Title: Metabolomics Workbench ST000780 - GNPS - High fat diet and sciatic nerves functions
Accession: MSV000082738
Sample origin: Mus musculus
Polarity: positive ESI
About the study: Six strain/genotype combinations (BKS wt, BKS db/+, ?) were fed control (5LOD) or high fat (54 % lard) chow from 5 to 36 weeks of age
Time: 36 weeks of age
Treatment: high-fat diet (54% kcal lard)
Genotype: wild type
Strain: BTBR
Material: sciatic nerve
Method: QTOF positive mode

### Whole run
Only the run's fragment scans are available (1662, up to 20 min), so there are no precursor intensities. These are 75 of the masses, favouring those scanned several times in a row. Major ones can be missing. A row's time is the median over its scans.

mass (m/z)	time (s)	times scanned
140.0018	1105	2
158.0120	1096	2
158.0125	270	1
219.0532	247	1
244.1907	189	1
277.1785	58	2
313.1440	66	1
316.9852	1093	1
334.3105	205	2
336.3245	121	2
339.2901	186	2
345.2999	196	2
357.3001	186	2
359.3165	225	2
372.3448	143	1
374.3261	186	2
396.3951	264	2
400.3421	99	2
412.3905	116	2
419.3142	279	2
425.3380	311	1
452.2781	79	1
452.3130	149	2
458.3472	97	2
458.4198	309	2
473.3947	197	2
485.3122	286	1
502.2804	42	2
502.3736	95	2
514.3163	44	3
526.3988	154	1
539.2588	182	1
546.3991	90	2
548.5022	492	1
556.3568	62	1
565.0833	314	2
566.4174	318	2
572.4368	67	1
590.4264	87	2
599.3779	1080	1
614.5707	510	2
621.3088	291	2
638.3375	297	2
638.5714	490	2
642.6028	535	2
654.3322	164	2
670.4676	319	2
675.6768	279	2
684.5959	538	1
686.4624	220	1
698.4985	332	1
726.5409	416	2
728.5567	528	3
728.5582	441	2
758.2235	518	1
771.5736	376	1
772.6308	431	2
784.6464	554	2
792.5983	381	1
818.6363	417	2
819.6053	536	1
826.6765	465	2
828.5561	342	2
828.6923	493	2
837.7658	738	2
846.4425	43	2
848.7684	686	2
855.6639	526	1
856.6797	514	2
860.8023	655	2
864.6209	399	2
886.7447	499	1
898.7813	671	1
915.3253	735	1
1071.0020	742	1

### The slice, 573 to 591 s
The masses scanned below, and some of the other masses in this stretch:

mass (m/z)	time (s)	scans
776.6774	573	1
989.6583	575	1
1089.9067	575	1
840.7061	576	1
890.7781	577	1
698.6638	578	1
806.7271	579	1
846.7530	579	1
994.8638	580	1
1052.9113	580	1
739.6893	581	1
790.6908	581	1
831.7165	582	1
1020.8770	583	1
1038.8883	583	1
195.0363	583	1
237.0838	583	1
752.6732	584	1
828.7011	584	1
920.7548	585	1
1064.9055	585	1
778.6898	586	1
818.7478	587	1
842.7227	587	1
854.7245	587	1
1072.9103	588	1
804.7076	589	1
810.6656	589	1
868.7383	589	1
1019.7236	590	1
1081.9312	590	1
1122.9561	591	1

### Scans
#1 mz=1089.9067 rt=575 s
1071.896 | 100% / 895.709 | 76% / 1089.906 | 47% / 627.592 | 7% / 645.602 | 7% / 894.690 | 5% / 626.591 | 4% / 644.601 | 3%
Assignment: Ion formula probably C66H122NO10+. The selected precursor is its M+1 isotope peak.

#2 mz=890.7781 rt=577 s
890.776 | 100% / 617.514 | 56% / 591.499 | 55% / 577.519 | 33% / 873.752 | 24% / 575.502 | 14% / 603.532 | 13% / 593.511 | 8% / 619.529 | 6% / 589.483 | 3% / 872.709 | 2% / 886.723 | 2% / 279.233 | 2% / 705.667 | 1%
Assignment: Ion formula probably C55H104NO7+.
Fragment ions:
890.776 = precursor
873.752 = C55H101O7+
619.529 = C39H71O5+
617.514 = C39H69O5+
603.532 = C39H71O4+
593.511 = C37H69O5+
591.499 = C37H67O5+
589.483 = C37H65O5+
577.519 = C37H69O4+
575.502 = C37H67O4+

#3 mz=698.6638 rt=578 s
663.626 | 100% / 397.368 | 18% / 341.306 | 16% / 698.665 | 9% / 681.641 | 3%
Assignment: Ion formula probably C43H88NO5+.
Fragment ions:
698.665 = precursor
663.626 = C43H83O4+
397.368 = C25H49O3+
341.306 = C21H41O3+

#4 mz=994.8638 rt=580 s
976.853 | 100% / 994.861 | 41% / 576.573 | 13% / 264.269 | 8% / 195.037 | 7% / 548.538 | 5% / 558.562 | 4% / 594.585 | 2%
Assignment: Ion C60H116NO9+, likely [M+H]+ of C60H115NO9; structure open.
Ranked candidates for C60H115NO9 [M+H]+:
CCCCCCCCCCCCCC=CC(O)C(COC1OC(CO)C(O)C(O)C1OC(=O)CCCCCCCCCCCCCCC)NC(=O)CCCCCCCCCCCCCCCCCCC (in silico): 17%
CCCCCCCCCCCCCC=CC(O)C(COC1OC(COC(=O)CCCCCCCCCCCCCCC)C(O)C(O)C1O)NC(=O)CCCCCCCCCCCCCCCCCCC (in silico): 4%
other: 79%
Fragment ions:
994.861 = precursor
976.853 = C60H114NO8+
576.573 = C38H74NO2+
558.562 = C38H72NO+
548.538 = C36H70NO2+
264.269 = C18H34N+

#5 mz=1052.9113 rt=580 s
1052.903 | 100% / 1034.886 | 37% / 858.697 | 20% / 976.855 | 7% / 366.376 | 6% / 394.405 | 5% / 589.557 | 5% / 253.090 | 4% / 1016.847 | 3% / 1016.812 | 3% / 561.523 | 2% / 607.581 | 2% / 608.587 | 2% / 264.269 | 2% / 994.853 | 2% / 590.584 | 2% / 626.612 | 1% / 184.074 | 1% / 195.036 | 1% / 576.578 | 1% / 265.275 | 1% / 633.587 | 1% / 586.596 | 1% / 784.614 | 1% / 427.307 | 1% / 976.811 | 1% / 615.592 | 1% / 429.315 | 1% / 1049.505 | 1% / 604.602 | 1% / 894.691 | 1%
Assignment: Ion formula probably C63H122NO10+. This scan alone may not settle the call.

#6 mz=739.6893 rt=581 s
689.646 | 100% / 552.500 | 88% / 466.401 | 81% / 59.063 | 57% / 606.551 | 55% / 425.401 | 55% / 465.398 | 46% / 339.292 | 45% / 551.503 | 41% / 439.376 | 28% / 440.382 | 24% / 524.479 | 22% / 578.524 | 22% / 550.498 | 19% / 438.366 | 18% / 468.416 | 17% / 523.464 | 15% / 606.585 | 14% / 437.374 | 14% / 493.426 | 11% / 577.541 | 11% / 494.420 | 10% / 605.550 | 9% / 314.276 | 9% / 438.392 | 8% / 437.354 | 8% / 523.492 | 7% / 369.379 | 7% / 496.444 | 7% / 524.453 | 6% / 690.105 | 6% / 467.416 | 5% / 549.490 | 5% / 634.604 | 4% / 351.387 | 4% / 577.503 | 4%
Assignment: Ion formula probably C45H91N2O5+. Another ion of the same compound would help confirm this.
Fragment ions:
552.500 = C34H66NO4+
551.503 = C35H67O4+
439.376 = C27H51O4+
438.392 = C27H52NO3+
425.401 = C27H53O3+
339.292 = C24H37N+•

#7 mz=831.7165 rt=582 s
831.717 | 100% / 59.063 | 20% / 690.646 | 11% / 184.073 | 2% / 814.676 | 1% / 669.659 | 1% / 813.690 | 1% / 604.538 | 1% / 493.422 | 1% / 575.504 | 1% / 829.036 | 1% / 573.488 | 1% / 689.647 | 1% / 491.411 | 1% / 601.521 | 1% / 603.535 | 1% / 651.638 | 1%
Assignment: Ion formula probably C51H95N2O6+. Another ion of the same compound would help confirm this.

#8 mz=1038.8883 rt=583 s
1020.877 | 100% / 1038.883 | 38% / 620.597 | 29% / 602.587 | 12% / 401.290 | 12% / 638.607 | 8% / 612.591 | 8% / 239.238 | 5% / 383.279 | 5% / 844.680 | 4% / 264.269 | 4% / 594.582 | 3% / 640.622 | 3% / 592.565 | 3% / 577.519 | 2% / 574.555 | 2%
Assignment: Ion C62H120NO10+, likely [M+H]+ of C62H119NO10; structure open.
Ranked candidates for C62H119NO10 [M+H]+:
CCCCCCCCCCCCCC=CC(O)C(COC1OC(CO)C(O)C(O)C1OC(=O)CCCCCCCCCCCCCCC)NC(=O)C(O)CCCCCCCCCCCCCCCCCCCC: 8%
CCCCCCCCCCCC=CC(O)C(COC1OC(CO)C(O)C(O)C1OC(=O)CCCCCCCCCCCCCCC)NC(=O)C(O)CCCCCCCCCCCCCCCCCCCCCC: 5%
other: 87%
Fragment ions:
1038.883 = precursor
1020.877 = C62H118NO9+
638.607 = C40H80NO4+
620.597 = C40H78NO3+
612.591 = C38H78NO4+
602.587 = C40H76NO2+
401.290 = C22H41O6+
383.279 = C22H39O5+
239.238 = C16H31O+

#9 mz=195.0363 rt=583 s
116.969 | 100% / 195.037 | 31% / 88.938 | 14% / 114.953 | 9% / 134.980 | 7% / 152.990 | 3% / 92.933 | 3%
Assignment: Likely inorganic or metal-containing ion.

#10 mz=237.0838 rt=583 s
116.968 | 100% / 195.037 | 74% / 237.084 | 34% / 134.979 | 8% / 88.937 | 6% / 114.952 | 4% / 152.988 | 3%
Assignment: Likely inorganic or metal-containing ion.

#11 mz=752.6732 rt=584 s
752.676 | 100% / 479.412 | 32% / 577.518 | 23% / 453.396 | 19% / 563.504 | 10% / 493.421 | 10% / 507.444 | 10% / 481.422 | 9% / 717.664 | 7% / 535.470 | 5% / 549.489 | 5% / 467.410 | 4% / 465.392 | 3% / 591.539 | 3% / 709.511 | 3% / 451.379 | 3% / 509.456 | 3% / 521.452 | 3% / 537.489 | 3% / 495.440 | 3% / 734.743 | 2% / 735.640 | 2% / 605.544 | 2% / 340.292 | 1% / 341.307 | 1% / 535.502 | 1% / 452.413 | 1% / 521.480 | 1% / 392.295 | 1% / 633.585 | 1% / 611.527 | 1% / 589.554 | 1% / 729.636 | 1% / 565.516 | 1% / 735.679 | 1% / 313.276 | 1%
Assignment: The ion is C46H90NO6+. Likely class: Glycerolipids.
Fragment ions:
752.676 = precursor
717.664 = C46H87NO4+•
591.539 = C38H71O4+
577.518 = C37H69O4+
563.504 = C36H67O4+
549.489 = C35H65O4+
537.489 = C34H65O4+
535.470 = C34H63O4+
509.456 = C32H61O4+
507.444 = C32H59O4+
495.440 = C31H59O4+
481.422 = C30H57O4+
479.412 = C30H55O4+
467.410 = C29H55O4+
465.392 = C29H53O4+
453.396 = C28H53O4+
451.379 = C28H51O4+

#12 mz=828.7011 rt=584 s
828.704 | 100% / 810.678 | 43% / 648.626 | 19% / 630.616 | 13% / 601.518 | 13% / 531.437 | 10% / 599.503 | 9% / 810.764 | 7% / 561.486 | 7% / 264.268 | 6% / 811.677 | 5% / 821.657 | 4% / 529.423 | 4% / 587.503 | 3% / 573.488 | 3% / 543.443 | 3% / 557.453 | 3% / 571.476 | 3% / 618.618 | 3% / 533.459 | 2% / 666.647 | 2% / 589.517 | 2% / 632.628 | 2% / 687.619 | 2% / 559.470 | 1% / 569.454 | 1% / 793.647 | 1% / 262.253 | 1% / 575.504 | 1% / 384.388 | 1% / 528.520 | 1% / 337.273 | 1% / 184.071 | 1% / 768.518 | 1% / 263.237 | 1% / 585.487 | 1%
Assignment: Ion formula probably C52H94NO6+. This scan alone may not settle the call.
Fragment ions:
828.704 = precursor
811.677 = C52H91O6+
810.678 = C52H90O6+•
648.626 = C42H82NO3+
630.616 = C42H80NO2+
618.618 = C41H80NO2+
601.518 = C39H69O4+
599.503 = C39H67O4+
589.517 = C38H69O4+
587.503 = C38H67O4+
573.488 = C37H65O4+
571.476 = C37H63O4+
561.486 = C36H65O4+
557.453 = C36H61O4+
543.443 = C35H59O4+
533.459 = C34H61O4+
529.423 = C34H57O4+
264.268 = C18H34N+

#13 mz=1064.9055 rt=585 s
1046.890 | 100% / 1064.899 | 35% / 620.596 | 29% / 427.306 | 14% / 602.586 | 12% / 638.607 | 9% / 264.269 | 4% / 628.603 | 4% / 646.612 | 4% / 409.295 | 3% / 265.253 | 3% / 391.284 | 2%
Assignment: Ion C64H122NO10+, likely [M+H]+ of C64H121NO10; structure open.
Ranked candidates for C64H121NO10 [M+H]+:
CCCCCCC=CCCCCCCCCCC(=O)OC1C(OCC(NC(=O)C(O)CCCCCCCCCCCCCCCCCCCC)C(O)C=CCCCCCCCCCCCCC)OC(CO)C(O)C1O: 29%
other: 71%
Fragment ions:
1064.899 = precursor
1046.890 = C64H120NO9+
638.607 = C40H80NO4+
620.596 = C40H78NO3+
602.586 = C40H76NO2+
427.306 = C24H43O6+

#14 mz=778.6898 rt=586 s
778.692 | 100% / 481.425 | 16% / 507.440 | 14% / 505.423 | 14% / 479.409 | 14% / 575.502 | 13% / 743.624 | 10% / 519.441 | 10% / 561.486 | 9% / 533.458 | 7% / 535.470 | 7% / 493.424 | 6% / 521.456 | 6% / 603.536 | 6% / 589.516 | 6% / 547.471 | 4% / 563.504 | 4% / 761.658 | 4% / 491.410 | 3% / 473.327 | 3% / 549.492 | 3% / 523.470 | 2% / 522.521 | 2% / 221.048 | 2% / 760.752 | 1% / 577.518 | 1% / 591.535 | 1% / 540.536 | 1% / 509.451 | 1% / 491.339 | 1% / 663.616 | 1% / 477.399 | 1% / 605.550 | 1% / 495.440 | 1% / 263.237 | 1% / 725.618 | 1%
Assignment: The ion is C48H92NO6+.
Fragment ions:
778.692 = precursor
605.550 = C39H73O4+
603.536 = C39H71O4+
591.535 = C38H71O4+
589.516 = C38H69O4+
577.518 = C37H69O4+
575.502 = C37H67O4+
563.504 = C36H67O4+
561.486 = C36H65O4+
549.492 = C35H65O4+
547.471 = C35H63O4+
540.536 = C34H70NO3+
535.470 = C34H63O4+
533.458 = C34H61O4+
523.470 = C33H63O4+
522.521 = C34H68NO2+
521.456 = C33H61O4+
519.441 = C33H59O4+
507.440 = C32H59O4+
505.423 = C32H57O4+
495.440 = C31H59O4+
493.424 = C31H57O4+
491.410 = C31H55O4+
481.425 = C30H57O4+
479.409 = C30H55O4+
263.237 = C18H31O+

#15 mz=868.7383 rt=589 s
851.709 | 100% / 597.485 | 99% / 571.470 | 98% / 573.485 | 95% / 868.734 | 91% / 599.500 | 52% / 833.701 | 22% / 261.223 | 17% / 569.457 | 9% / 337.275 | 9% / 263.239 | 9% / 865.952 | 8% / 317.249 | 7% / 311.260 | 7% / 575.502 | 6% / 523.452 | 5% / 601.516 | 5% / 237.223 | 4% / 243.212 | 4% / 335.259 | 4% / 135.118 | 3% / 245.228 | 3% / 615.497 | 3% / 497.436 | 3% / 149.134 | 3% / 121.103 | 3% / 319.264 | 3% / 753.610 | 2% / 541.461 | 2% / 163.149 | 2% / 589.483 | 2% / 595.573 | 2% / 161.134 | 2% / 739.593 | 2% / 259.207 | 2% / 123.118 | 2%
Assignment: Lipid: TG 52:6 (C55H94O6, [M+NH4]+). Only the total of carbons and double bonds is known.
Fragment ions:
868.734 = precursor
851.709 = C55H95O6+
833.701 = C55H93O5+
601.516 = C39H69O4+
599.500 = C39H67O4+
597.485 = C39H65O4+
575.502 = C37H67O4+
573.485 = C37H65O4+
571.470 = C37H63O4+
569.457 = C37H61O4+
523.452 = C36H59O2+
337.275 = C21H37O3+
317.249 = C21H33O2+
311.260 = C19H35O3+
263.239 = C18H31O+
261.223 = C18H29O+
243.212 = C18H27+
237.223 = C16H29O+

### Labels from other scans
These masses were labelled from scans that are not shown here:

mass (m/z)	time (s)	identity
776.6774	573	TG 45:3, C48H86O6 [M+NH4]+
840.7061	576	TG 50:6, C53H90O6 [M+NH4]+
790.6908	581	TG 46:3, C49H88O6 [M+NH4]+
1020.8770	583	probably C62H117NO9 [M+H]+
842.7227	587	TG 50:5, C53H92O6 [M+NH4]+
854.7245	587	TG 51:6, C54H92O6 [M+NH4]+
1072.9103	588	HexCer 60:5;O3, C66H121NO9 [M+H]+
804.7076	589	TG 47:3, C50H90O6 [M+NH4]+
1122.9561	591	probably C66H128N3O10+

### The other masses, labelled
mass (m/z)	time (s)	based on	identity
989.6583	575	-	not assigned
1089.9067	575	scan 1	perhaps an isotope peak of C66H122NO10+
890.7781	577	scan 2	tentatively C55H104NO7+
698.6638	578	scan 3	tentatively C43H88NO5+
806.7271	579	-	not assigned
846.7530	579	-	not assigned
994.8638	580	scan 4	probably C60H115NO9 [M+H]+
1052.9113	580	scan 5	tentatively C63H122NO10+
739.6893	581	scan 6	tentatively C45H91N2O5+
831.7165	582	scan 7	tentatively C51H95N2O6+
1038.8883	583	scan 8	probably C62H119NO10 [M+H]+
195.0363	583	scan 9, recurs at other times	probably an inorganic or metal-containing ion (perhaps background, or a peak's tail)
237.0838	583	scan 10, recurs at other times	probably an inorganic or metal-containing ion (perhaps background, or a peak's tail)
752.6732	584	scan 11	C46H90NO6+
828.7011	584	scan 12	tentatively C52H94NO6+
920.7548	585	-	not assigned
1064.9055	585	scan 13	probably C64H121NO10 [M+H]+
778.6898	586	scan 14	C48H92NO6+
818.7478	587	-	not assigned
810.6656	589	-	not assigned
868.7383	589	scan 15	TG 52:6, C55H94O6 [M+NH4]+
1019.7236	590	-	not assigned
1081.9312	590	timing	probably [M+NH4]+ of the molecule that gives 1064.9055 (C64H121NO10)

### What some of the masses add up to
- At 585 s, 2 masses probably come from one molecule, C64H121NO10: 1064.9055 [M+H]+ and 1081.9312 [M+NH4]+.